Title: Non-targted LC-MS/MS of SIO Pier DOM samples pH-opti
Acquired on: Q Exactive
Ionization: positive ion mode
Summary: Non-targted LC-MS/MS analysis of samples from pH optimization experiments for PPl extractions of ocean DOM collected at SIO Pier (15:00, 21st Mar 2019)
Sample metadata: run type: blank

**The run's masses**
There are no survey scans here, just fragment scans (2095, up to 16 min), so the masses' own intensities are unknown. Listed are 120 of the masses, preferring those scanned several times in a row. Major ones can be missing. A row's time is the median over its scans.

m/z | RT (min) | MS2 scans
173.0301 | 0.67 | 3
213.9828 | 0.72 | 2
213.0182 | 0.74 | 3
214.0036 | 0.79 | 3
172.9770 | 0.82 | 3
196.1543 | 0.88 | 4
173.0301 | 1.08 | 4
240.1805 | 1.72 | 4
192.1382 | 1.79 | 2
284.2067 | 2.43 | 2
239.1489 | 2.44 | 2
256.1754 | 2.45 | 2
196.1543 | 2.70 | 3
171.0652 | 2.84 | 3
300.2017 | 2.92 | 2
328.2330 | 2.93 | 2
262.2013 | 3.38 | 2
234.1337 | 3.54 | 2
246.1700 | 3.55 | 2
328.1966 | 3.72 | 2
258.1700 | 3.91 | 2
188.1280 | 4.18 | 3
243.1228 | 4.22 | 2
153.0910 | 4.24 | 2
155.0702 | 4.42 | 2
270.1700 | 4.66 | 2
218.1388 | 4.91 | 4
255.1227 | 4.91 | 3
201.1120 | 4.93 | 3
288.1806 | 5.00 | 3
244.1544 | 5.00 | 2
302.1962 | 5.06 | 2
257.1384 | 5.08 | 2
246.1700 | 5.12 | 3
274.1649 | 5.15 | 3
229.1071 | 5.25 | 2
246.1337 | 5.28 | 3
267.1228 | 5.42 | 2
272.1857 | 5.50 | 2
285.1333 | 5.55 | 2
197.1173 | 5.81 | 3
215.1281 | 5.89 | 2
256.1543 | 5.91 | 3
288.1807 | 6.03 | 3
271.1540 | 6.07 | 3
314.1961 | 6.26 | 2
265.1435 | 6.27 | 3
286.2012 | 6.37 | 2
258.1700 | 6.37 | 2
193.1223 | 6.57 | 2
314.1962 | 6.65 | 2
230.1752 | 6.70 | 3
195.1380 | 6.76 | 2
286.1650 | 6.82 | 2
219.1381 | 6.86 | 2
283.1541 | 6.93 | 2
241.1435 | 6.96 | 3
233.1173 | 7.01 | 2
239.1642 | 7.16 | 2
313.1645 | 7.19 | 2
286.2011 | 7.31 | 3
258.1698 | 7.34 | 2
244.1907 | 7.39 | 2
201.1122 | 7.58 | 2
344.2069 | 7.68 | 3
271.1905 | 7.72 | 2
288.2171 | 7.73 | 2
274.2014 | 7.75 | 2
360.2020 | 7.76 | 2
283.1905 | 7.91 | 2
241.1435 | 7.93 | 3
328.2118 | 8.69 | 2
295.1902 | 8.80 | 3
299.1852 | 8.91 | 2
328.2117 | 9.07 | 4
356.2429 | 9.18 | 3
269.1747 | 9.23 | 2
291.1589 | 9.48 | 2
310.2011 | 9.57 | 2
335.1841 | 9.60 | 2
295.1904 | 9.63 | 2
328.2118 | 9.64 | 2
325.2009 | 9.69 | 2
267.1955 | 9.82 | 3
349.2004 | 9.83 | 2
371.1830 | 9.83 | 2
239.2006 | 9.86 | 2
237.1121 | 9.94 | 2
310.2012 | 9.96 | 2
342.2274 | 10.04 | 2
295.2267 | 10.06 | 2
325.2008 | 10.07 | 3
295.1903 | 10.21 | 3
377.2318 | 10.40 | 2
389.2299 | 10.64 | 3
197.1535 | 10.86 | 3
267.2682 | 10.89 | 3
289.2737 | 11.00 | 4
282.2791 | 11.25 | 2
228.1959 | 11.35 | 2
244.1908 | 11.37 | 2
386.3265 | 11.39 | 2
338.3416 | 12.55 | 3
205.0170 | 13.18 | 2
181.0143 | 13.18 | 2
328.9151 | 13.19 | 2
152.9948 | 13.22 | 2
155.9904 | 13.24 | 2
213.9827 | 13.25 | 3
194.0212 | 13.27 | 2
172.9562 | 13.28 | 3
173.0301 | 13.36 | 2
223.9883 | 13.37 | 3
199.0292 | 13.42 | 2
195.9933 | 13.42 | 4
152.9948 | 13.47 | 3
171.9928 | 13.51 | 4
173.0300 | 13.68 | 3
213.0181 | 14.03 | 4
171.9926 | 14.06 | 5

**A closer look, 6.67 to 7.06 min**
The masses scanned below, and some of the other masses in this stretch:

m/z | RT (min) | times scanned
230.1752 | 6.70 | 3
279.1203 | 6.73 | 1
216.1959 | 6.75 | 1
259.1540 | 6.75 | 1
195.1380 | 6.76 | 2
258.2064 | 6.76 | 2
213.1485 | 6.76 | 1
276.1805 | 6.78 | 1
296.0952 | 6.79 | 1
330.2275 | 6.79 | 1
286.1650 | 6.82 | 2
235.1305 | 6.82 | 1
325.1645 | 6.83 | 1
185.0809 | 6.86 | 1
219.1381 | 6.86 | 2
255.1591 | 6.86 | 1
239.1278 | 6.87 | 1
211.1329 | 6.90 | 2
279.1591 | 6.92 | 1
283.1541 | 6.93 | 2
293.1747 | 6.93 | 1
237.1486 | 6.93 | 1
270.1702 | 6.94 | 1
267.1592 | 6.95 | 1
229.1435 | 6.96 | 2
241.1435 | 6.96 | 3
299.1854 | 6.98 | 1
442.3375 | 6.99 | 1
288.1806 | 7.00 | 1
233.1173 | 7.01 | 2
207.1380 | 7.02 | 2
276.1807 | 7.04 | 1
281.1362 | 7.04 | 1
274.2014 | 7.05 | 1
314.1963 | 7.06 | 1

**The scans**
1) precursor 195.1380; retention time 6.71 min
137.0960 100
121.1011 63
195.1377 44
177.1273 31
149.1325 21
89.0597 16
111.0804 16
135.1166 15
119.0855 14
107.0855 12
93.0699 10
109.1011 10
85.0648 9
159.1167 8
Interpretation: Composition C12H19O2+; not identified further.
Peaks: 85.0648 C5H9O+ (loss of C7H10O) | 93.0699 C7H9+ (loss of C5H10O2) | 107.0855 C8H11+ (loss of C4H8O2) | 109.1011 C8H13+ (loss of C4H6O2) | 111.0804 C7H11O+ (loss of C5H8O) | 119.0855 C9H11+ (loss of C3H8O2) | 121.1011 C9H13+ (loss of C3H6O2) | 135.1166 C10H15+ (loss of C2H4O2) | 137.0960 C9H13O+ (loss of C3H6O) | 149.1325 C11H17+ (loss of CH2O2) | 159.1167 C12H15+ (loss of 2 H2O) | 177.1273 C12H17O+ (loss of H2O) | 195.1377 precursor

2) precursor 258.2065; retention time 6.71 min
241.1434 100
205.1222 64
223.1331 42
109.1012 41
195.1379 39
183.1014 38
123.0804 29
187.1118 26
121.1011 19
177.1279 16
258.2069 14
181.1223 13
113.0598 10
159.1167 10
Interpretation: Likely formula C14H24O3 ([M+NH4]+, ion C14H28NO3+). Some main peaks are unassigned, so the spectrum may be mixed.

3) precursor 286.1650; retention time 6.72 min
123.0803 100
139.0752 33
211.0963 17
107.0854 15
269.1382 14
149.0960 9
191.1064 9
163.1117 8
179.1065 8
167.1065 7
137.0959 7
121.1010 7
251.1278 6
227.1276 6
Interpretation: Composition C14H24NO5+; not identified further.
Peaks: 107.0854 C8H11+ (loss of C6H13NO5) | 121.1010 C9H13+ (loss of C5H11NO5) | 137.0959 C9H13O+ (loss of C5H11NO4) | 139.0752 C8H11O2+ (loss of C6H13NO3) | 149.0960 C10H13O+ (loss of C4H11NO4) | 163.1117 C11H15O+ (loss of C3H9NO4) | 167.1065 C10H15O2+ (loss of C4H9NO3) | 179.1065 C11H15O2+ (loss of C3H9NO3) | 191.1064 C12H15O2+ | 211.0963 C11H15O4+ (loss of C3H9NO) | 227.1276 C12H19O4+ (loss of C2H5NO) | 251.1278 C14H19O4+ (loss of H2O + NH3) | 269.1382 C14H21O5+ (loss of NH3)

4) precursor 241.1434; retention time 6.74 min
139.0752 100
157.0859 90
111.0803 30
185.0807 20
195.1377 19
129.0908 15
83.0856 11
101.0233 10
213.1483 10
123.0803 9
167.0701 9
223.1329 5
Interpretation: Composition C13H21O4+; not identified further.
Peaks: 83.0856 C6H11+ (loss of C7H10O4) | 101.0233 C4H5O3+ (loss of C9H16O) | 111.0803 C7H11O+ (loss of C6H10O3) | 129.0908 C7H13O2+ (loss of C6H8O2) | 139.0752 C8H11O2+ (loss of C5H10O2) | 157.0859 C8H13O3+ (loss of C5H8O) | 167.0701 C9H11O3+ (loss of C4H10O) | 185.0807 C9H13O4+ (loss of C4H8) | 195.1377 C12H19O2+ (loss of CH2O2) | 213.1483 C12H21O3+ (loss of CO) | 223.1329 C13H19O3+ (loss of H2O)

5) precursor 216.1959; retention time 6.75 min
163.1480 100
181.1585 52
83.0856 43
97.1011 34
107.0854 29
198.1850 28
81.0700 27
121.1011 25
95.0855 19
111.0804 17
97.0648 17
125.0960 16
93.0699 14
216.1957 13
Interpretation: Composition C12H26NO2+; not identified further.
Peaks: 81.0700 C6H9+ | 83.0856 C6H11+ (loss of C6H15NO2) | 93.0699 C7H9+ | 95.0855 C7H11+ | 97.0648 C6H9O+ | 97.1011 C7H13+ (loss of C5H13NO2) | 107.0854 C8H11+ | 111.0804 C7H11O+ | 121.1011 C9H13+ | 163.1480 C12H19+ (loss of 2 H2O + NH3) | 181.1585 C12H21O+ (loss of H2O + NH3) | 198.1850 C12H24NO+ (loss of H2O) | 216.1957 precursor

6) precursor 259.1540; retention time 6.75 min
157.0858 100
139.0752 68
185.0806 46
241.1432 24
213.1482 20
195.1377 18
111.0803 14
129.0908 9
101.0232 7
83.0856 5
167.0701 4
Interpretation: Likely formula C13H22O5 ([M+H]+, ion C13H23O5+).
Peaks: 83.0856 C6H11+ (loss of C7H12O5) | 101.0232 C4H5O3+ (loss of C9H18O2) | 111.0803 C7H11O+ (loss of C6H12O4) | 129.0908 C7H13O2+ (loss of C6H10O3) | 139.0752 C8H11O2+ (loss of C5H12O3) | 157.0858 C8H13O3+ (loss of C5H10O2) | 185.0806 C9H13O4+ (loss of C4H10O) | 195.1377 C12H19O2+ (loss of CH2O2 + H2O) | 213.1482 C12H21O3+ (loss of CH2O2) | 241.1432 C13H21O4+ (loss of H2O)

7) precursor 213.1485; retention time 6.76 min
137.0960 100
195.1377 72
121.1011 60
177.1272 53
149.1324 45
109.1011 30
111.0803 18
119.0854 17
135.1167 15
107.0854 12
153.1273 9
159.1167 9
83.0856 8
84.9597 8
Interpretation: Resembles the [M+H]+ spectrum of Loliolide (CC1(C)CC(O)CC2(C)OC(=O)C=C12, m/z 197.1172); the precursor differs by +CH4. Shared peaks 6, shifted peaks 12. So [M+H]+ of C12H20O3. The formula is firmer than the structure.
Peaks: 107.0854 C8H11+ (loss of C4H10O3) | 109.1011 C8H13+ (loss of C4H8O3) | 111.0803 C7H11O+ (loss of C5H10O2) | 119.0854 C9H11+ | 121.1011 C9H13+ (loss of C3H8O3) | 135.1167 C10H15+ (loss of C2H6O3) | 137.0960 C9H13O+ (loss of C3H8O2) | 149.1324 C11H17+ (loss of CH2O2 + H2O) | 153.1273 C10H17O+ (loss of C2H4O2) | 159.1167 C12H15+ (loss of 3 H2O) | 177.1272 C12H17O+ (loss of 2 H2O) | 195.1377 C12H19O2+ (loss of H2O)

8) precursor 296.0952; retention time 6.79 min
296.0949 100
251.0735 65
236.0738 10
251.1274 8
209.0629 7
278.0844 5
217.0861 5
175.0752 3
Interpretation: Ion C14H18NO4S+; neutral C14H17NO4S, RDBE 7; structure open.
Peaks: 175.0752 C11H11O2+ (loss of C3H7NO2S) | 209.0629 C11H13O2S+ (loss of C3H5NO2) | 217.0861 C13H13O3+ (loss of CH5NOS) | 236.0738 C12H14NO2S+ (loss of C2H4O2) | 251.0735 C13H15O3S+ (loss of CH3NO) | 278.0844 C14H16NO3S+ (loss of H2O) | 296.0949 precursor

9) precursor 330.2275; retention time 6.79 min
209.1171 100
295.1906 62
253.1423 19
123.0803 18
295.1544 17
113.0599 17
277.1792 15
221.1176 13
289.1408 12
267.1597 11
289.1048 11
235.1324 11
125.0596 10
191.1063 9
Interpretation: Ion formula probably C17H32NO5+.
Peaks: 113.0599 C6H9O2+ | 125.0596 C7H9O2+ | 235.1324 C14H19O3+ | 253.1423 C14H21O4+ | 267.1597 C15H23O4+ | 277.1792 C17H25O3+ (loss of 2 H2O + NH3) | 295.1906 C17H27O4+ (loss of H2O + NH3)
Structure candidates for C17H28O5 [M+NH4]+, most likely first: Arteether, CCOC1OC2OC3(C)CCC4C(C)CCC(C1C)C24OO3: 19% | none of these: 81%

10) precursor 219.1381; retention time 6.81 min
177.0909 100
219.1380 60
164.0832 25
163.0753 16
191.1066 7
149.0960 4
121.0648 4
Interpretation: Composition C14H19O2+; not identified further.
Peaks: 121.0648 C8H9O+ (loss of C6H10O) | 149.0960 C10H13O+ (loss of C4H6O) | 163.0753 C10H11O2+ (loss of C4H8) | 164.0832 C10H12O2+• | 177.0909 C11H13O2+ (loss of C3H6) | 191.1066 C12H15O2+ (loss of C2H4) | 219.1380 precursor

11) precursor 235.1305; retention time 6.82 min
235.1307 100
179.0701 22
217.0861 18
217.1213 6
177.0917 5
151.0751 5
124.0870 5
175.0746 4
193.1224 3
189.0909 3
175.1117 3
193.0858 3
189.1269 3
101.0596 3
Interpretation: Composition C12H20NaO3+; not identified further. This ion alone may not settle the call.

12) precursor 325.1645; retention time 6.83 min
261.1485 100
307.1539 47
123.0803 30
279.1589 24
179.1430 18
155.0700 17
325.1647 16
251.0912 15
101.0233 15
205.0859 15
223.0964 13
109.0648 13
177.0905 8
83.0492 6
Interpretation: Likely formula C17H24O6 ([M+H]+, ion C17H25O6+).
Peaks: 83.0492 C5H7O+ | 101.0233 C4H5O3+ | 109.0648 C7H9O+ | 155.0700 C8H11O3+ (loss of C9H14O3) | 177.0905 C11H13O2+ (loss of C6H12O4) | 179.1430 C12H19O+ (loss of C5H6O5) | 205.0859 C12H13O3+ (loss of C5H12O3) | 223.0964 C12H15O4+ (loss of C5H10O2) | 251.0912 C13H15O5+ (loss of C4H10O) | 261.1485 C16H21O3+ (loss of CH2O2 + H2O) | 279.1589 C16H23O4+ (loss of CH2O2) | 307.1539 C17H23O5+ (loss of H2O) | 325.1647 precursor

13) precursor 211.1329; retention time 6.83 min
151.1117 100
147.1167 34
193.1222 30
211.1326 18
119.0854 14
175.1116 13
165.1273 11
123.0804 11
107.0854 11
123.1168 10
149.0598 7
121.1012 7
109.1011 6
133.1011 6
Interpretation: Composition C12H19O3+; not identified further.
Peaks: 107.0854 C8H11+ (loss of C4H8O3) | 109.1011 C8H13+ (loss of C4H6O3) | 119.0854 C9H11+ (loss of C3H8O3) | 121.1012 C9H13+ (loss of C3H6O3) | 123.1168 C9H15+ (loss of C3H4O3) | 133.1011 C10H13+ (loss of C2H6O3) | 147.1167 C11H15+ (loss of CH2O2 + H2O) | 149.0598 C9H9O2+ | 151.1117 C10H15O+ (loss of C2H4O2) | 165.1273 C11H17O+ (loss of CH2O2) | 175.1116 C12H15O+ (loss of 2 H2O) | 193.1222 C12H17O2+ (loss of H2O) | 211.1326 precursor

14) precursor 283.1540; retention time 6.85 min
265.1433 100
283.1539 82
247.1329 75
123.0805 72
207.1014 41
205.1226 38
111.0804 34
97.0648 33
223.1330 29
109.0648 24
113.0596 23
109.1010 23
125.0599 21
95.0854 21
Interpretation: Likely formula C15H22O5 ([M+H]+, ion C15H23O5+).
Peaks: 95.0854 C7H11+ (loss of C8H12O5) | 97.0648 C6H9O+ (loss of C9H14O4) | 109.0648 C7H9O+ (loss of C8H14O4) | 109.1010 C8H13+ (loss of C7H10O5) | 111.0804 C7H11O+ (loss of C8H12O4) | 113.0596 C6H9O2+ (loss of C9H14O3) | 125.0599 C7H9O2+ (loss of C8H14O3) | 205.1226 C13H17O2+ (loss of C2H6O3) | 207.1014 C12H15O3+ (loss of C3H8O2) | 223.1330 C13H19O3+ (loss of C2H4O2) | 247.1329 C15H19O3+ (loss of 2 H2O) | 265.1433 C15H21O4+ (loss of H2O) | 283.1539 precursor
Structure candidates for C15H22O5 [M+H]+, most likely first: artemisinin, CC1CCC2C(C)C(=O)OC3OC4(C)CCC1C32OO4: 45% | CCC1C(=O)OC2OC3(C)CCC4CCCC1C42OO3: 14% | CC1=COC2OC3(C)CCC4C(C)C(O)CC1C24OO3: 11% | CC1CCC2CC(=O)OC3(C)OC4(C)CCC1C23OO4: 6% | CC1C(=O)OC2OC3(C)CCC4(C)CCCC1C24OO3: 5% | none of these: 19%

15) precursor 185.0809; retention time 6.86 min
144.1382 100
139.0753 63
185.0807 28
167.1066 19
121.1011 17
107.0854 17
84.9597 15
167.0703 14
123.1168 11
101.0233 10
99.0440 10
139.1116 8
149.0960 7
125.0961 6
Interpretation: Composition C9H13O4+; not identified further. Possibly formed in the source.

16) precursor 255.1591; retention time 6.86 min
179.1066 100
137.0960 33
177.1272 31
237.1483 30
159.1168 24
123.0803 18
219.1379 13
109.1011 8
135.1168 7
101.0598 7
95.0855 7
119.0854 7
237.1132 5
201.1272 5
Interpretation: Likely formula C14H22O4 ([M+H]+, ion C14H23O4+).
Peaks: 95.0855 C7H11+ (loss of C7H12O4) | 101.0598 C5H9O2+ (loss of C9H14O2) | 109.1011 C8H13+ (loss of C6H10O4) | 119.0854 C9H11+ (loss of C5H12O4) | 135.1168 C10H15+ (loss of C4H8O4) | 137.0960 C9H13O+ (loss of C5H10O3) | 159.1168 C12H15+ | 177.1272 C12H17O+ (loss of C2H6O3) | 179.1066 C11H15O2+ (loss of C3H8O2) | 201.1272 C14H17O+ (loss of 3 H2O) | 219.1379 C14H19O2+ (loss of 2 H2O) | 237.1483 C14H21O3+ (loss of H2O)

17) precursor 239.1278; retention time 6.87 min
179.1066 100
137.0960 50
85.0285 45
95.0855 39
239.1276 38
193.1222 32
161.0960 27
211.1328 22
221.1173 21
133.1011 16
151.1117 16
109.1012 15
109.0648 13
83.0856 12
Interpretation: Likely formula C13H18O4 ([M+H]+, ion C13H19O4+).
Peaks: 83.0856 C6H11+ (loss of C7H8O4) | 85.0285 C4H5O2+ (loss of C9H14O2) | 95.0855 C7H11+ (loss of C6H8O4) | 109.0648 C7H9O+ (loss of C6H10O3) | 109.1012 C8H13+ (loss of C5H6O4) | 133.1011 C10H13+ (loss of C3H6O4) | 137.0960 C9H13O+ (loss of C4H6O3) | 151.1117 C10H15O+ (loss of C3H4O3) | 161.0960 C11H13O+ (loss of C2H6O3) | 179.1066 C11H15O2+ (loss of C2H4O2) | 193.1222 C12H17O2+ (loss of CH2O2) | 211.1328 C12H19O3+ (loss of CO) | 221.1173 C13H17O3+ (loss of H2O) | 239.1276 precursor

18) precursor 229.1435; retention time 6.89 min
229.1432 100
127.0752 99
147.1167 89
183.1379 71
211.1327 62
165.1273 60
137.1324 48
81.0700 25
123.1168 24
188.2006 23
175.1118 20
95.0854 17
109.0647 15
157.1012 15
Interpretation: Likely formula C12H20O4 ([M+H]+, ion C12H21O4+).
Peaks: 81.0700 C6H9+ (loss of C6H12O4) | 95.0854 C7H11+ (loss of C5H10O4) | 109.0647 C7H9O+ (loss of C5H12O3) | 123.1168 C9H15+ (loss of C3H6O4) | 127.0752 C7H11O2+ (loss of C5H10O2) | 137.1324 C10H17+ (loss of C2H4O4) | 147.1167 C11H15+ | 157.1012 C12H13+ | 165.1273 C11H17O+ (loss of CH2O2 + H2O) | 175.1118 C12H15O+ (loss of 3 H2O) | 183.1379 C11H19O2+ (loss of CH2O2) | 211.1327 C12H19O3+ (loss of H2O) | 229.1432 precursor

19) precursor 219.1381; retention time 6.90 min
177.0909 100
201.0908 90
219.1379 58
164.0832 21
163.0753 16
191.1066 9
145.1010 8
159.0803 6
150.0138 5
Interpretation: Composition C14H19O2+; not identified further.
Peaks: 145.1010 C11H13+ (loss of C3H6O2) | 159.0803 C11H11O+ (loss of C3H8O) | 163.0753 C10H11O2+ (loss of C4H8) | 164.0832 C10H12O2+• | 177.0909 C11H13O2+ (loss of C3H6) | 191.1066 C12H15O2+ (loss of C2H4) | 219.1379 precursor
Structure candidates for C14H18O2 [M+H]+, most likely first: 2,2,7,7-tetramethyl-3,6-dihydrofuro[3,2-g][1]benzofuran, CC1(C)Cc2ccc3c(c2O1)OC(C)(C)C3: 4% | 3,8-dimethyl-2,3,4,7,8,9-hexahydropyrano[2,3-g]chromene, CC1COc2cc3c(cc2C1)OCC(C)C3: 4% | 2,2-dimethyl-7-(2-methylprop-2-enoxy)-3H-1-benzofuran, C=C(C)COc1cccc2c1OC(C)(C)C2: 4% | none of these: 88%

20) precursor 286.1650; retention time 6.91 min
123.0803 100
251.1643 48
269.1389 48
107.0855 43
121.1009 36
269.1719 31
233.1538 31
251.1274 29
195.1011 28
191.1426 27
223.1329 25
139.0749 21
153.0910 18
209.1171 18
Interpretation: Composition C14H24NO5+; not identified further.
Peaks: 107.0855 C8H11+ (loss of C6H13NO5) | 121.1009 C9H13+ (loss of C5H11NO5) | 139.0749 C8H11O2+ (loss of C6H13NO3) | 153.0910 C9H13O2+ (loss of C5H11NO3) | 191.1426 C13H19O+ (loss of CH5NO4) | 195.1011 C11H15O3+ (loss of C3H9NO2) | 209.1171 C12H17O3+ (loss of C2H7NO2) | 223.1329 C13H19O3+ (loss of CH5NO2) | 251.1274 C14H19O4+ (loss of H2O + NH3) | 269.1389 C14H21O5+ (loss of NH3)

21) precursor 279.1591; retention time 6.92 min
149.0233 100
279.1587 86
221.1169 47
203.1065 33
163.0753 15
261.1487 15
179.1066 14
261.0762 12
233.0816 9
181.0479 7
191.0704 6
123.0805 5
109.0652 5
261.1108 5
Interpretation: Likely formula C16H22O4 ([M+H]+, ion C16H23O4+).
Peaks: 109.0652 C7H9O+ (loss of C9H14O3) | 149.0233 C8H5O3+ (loss of C8H18O) | 163.0753 C10H11O2+ (loss of C6H12O2) | 179.1066 C11H15O2+ (loss of C5H8O2) | 191.0704 C11H11O3+ (loss of C5H12O) | 203.1065 C13H15O2+ (loss of C3H8O2) | 221.1169 C13H17O3+ (loss of C3H6O) | 261.1487 C16H21O3+ (loss of H2O) | 279.1587 precursor
Structure candidates for C16H22O4 [M+H]+, most likely first: Dibutyl phthalate, CCCCOC(=O)c1ccccc1C(=O)OCCCC: 16% | none of these: 84%

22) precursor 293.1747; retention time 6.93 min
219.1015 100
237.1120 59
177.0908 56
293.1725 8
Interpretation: Composition C17H25O4+; not identified further.
Peaks: 177.0908 C11H13O2+ (loss of C6H12O2) | 219.1015 C13H15O3+ (loss of C4H10O) | 237.1120 C13H17O4+ (loss of C4H8) | 293.1725 precursor

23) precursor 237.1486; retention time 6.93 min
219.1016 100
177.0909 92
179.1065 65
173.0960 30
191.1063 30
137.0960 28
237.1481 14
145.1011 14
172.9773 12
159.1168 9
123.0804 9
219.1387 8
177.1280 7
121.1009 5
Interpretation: Likely formula C14H20O3 ([M+H]+, ion C14H21O3+).
Peaks: 121.1009 C9H13+ (loss of C5H8O3) | 137.0960 C9H13O+ (loss of C5H8O2) | 145.1011 C11H13+ (loss of C3H8O3) | 159.1168 C12H15+ (loss of C2H6O3) | 173.0960 C12H13O+ | 177.0909 C11H13O2+ (loss of C3H8O) | 177.1280 C12H17O+ (loss of C2H4O2) | 179.1065 C11H15O2+ (loss of C3H6O) | 191.1063 C12H15O2+ (loss of C2H6O) | 219.1387 C14H19O2+ (loss of H2O) | 237.1481 precursor

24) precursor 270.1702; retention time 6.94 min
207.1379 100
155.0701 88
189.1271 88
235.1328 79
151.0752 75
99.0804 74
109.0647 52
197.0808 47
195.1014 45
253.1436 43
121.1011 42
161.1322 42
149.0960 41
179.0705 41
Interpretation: Composition C14H24NO4+; not identified further.
Peaks: 99.0804 C6H11O+ (loss of C8H13NO3) | 109.0647 C7H9O+ (loss of C7H15NO3) | 121.1011 C9H13+ (loss of C5H11NO4) | 149.0960 C10H13O+ (loss of C4H11NO3) | 151.0752 C9H11O2+ (loss of C5H13NO2) | 155.0701 C8H11O3+ (loss of C6H13NO) | 161.1322 C12H17+ (loss of C2H7NO4) | 189.1271 C13H17O+ | 195.1014 C11H15O3+ (loss of C3H9NO) | 197.0808 C10H13O4+ (loss of C4H11N) | 207.1379 C13H19O2+ (loss of CH5NO2) | 235.1328 C14H19O3+ (loss of H2O + NH3) | 253.1436 C14H21O4+ (loss of NH3)

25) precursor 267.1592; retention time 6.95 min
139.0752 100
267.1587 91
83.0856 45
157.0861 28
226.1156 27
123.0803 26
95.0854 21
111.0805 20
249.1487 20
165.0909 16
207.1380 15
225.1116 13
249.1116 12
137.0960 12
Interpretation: Composition C15H23O4+; not identified further.
Peaks: 83.0856 C6H11+ (loss of C9H12O4) | 95.0854 C7H11+ (loss of C8H12O4) | 111.0805 C7H11O+ (loss of C8H12O3) | 137.0960 C9H13O+ (loss of C6H10O3) | 139.0752 C8H11O2+ (loss of C7H12O2) | 157.0861 C8H13O3+ (loss of C7H10O) | 165.0909 C10H13O2+ (loss of C5H10O2) | 207.1380 C13H19O2+ (loss of C2H4O2) | 225.1116 C12H17O4+ (loss of C3H6) | 249.1487 C15H21O3+ (loss of H2O) | 267.1587 precursor

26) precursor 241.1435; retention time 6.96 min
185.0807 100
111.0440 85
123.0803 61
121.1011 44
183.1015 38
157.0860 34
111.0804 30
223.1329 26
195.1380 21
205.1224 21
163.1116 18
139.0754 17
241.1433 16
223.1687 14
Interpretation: Likely formula C13H20O4 ([M+H]+, ion C13H21O4+).
Peaks: 111.0440 C6H7O2+ (loss of C7H14O2) | 111.0804 C7H11O+ (loss of C6H10O3) | 121.1011 C9H13+ (loss of C4H8O4) | 139.0754 C8H11O2+ (loss of C5H10O2) | 157.0860 C8H13O3+ (loss of C5H8O) | 163.1116 C11H15O+ (loss of C2H6O3) | 183.1015 C10H15O3+ (loss of C3H6O) | 185.0807 C9H13O4+ (loss of C4H8) | 195.1380 C12H19O2+ (loss of CH2O2) | 205.1224 C13H17O2+ (loss of 2 H2O) | 223.1329 C13H19O3+ (loss of H2O) | 241.1433 precursor

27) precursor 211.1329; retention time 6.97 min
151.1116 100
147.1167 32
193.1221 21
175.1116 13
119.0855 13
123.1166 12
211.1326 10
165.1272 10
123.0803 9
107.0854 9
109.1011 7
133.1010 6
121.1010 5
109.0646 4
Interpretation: Composition C12H19O3+; not identified further.
Peaks: 107.0854 C8H11+ (loss of C4H8O3) | 109.0646 C7H9O+ (loss of C5H10O2) | 109.1011 C8H13+ (loss of C4H6O3) | 119.0855 C9H11+ (loss of C3H8O3) | 121.1010 C9H13+ (loss of C3H6O3) | 123.1166 C9H15+ (loss of C3H4O3) | 133.1010 C10H13+ (loss of C2H6O3) | 147.1167 C11H15+ (loss of CH2O2 + H2O) | 151.1116 C10H15O+ (loss of C2H4O2) | 165.1272 C11H17O+ (loss of CH2O2) | 175.1116 C12H15O+ (loss of 2 H2O) | 193.1221 C12H17O2+ (loss of H2O) | 211.1326 precursor

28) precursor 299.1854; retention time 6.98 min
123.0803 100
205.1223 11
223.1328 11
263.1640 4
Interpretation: Composition C16H27O5+; not identified further.
Peaks: 205.1223 C13H17O2+ | 223.1328 C13H19O3+ (loss of C3H8O2) | 263.1640 C16H23O3+ (loss of 2 H2O)

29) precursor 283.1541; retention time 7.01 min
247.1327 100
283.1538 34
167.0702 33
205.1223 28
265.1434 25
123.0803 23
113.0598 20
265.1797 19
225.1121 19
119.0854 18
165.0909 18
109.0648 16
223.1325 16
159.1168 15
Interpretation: Composition C15H23O5+; not identified further.
Peaks: 109.0648 C7H9O+ (loss of C8H14O4) | 113.0598 C6H9O2+ (loss of C9H14O3) | 119.0854 C9H11+ (loss of C6H12O5) | 159.1168 C12H15+ (loss of C3H8O5) | 165.0909 C10H13O2+ (loss of C5H10O3) | 167.0702 C9H11O3+ (loss of C6H12O2) | 205.1223 C13H17O2+ (loss of C2H6O3) | 223.1325 C13H19O3+ (loss of C2H4O2) | 225.1121 C12H17O4+ (loss of C3H6O) | 247.1327 C15H19O3+ (loss of 2 H2O) | 265.1434 C15H21O4+ (loss of H2O) | 283.1538 precursor

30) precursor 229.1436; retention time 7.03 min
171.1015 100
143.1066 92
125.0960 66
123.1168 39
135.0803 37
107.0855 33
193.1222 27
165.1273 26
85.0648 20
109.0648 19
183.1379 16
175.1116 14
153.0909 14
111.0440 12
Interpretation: Likely formula C12H20O4 ([M+H]+, ion C12H21O4+).
Peaks: 85.0648 C5H9O+ (loss of C7H12O3) | 107.0855 C8H11+ (loss of C4H10O4) | 109.0648 C7H9O+ (loss of C5H12O3) | 111.0440 C6H7O2+ (loss of C6H14O2) | 123.1168 C9H15+ (loss of C3H6O4) | 125.0960 C8H13O+ (loss of C4H8O3) | 135.0803 C9H11O+ | 143.1066 C8H15O2+ (loss of C4H6O2) | 153.0909 C9H13O2+ (loss of C3H8O2) | 165.1273 C11H17O+ (loss of CH2O2 + H2O) | 171.1015 C9H15O3+ (loss of C3H6O) | 175.1116 C12H15O+ (loss of 3 H2O) | 183.1379 C11H19O2+ (loss of CH2O2) | 193.1222 C12H17O2+ (loss of 2 H2O)

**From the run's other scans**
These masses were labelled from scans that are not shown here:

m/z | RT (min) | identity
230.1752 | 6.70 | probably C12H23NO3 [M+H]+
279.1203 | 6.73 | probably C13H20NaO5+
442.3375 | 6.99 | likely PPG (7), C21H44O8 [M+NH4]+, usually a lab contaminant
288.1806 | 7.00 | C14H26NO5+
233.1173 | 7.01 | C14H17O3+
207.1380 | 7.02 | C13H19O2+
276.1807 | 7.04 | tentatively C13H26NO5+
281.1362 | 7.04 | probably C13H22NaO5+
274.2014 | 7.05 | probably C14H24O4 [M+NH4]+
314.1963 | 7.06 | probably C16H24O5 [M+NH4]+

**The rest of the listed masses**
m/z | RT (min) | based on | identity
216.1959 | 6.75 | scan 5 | C12H26NO2+
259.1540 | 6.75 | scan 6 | probably C13H22O5 [M+H]+
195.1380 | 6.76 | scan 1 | C12H19O2+
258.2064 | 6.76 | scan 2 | probably C14H24O3 [M+NH4]+ (the spectrum may be mixed)
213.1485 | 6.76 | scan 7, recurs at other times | probably C12H20O3 [M+H]+ (perhaps background, or a peak's tail)
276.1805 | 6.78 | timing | probably [M+NH4]+ of the molecule that gives 259.1540 (C13H22O5)
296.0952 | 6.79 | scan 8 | C14H18NO4S+
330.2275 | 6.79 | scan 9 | tentatively C17H32NO5+
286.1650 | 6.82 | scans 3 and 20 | C14H24NO5+
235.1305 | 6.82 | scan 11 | probably C12H20NaO3+
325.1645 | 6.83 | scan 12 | probably C17H24O6 [M+H]+
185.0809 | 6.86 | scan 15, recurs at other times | probably C9H13O4+ (perhaps background, or a peak's tail)
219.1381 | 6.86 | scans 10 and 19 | C14H19O2+
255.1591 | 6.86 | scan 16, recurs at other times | probably C14H22O4 [M+H]+ (perhaps background, or a peak's tail)
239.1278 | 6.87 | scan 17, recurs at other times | probably C13H18O4 [M+H]+ (perhaps background, or a peak's tail)
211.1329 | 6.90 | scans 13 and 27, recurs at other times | C12H19O3+ (perhaps background, or a peak's tail)
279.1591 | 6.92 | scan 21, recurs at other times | probably C16H22O4 [M+H]+ (perhaps background, or a peak's tail)
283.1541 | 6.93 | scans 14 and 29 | probably C15H22O5 [M+H]+
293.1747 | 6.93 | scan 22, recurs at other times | C17H25O4+ (perhaps background, or a peak's tail)
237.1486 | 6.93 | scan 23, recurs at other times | probably C14H20O3 [M+H]+ (perhaps background, or a peak's tail)
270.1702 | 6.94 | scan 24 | C14H24NO4+
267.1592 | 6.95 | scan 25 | C15H23O4+
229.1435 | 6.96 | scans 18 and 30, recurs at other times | probably C12H20O4 [M+H]+ (perhaps background, or a peak's tail)
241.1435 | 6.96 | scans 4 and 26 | probably C13H20O4 [M+H]+
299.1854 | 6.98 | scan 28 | C16H27O5+

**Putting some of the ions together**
- At 6.75 min, 2 masses probably come from one molecule, C13H22O5: 259.1540 [M+H]+ and 276.1805 [M+NH4]+.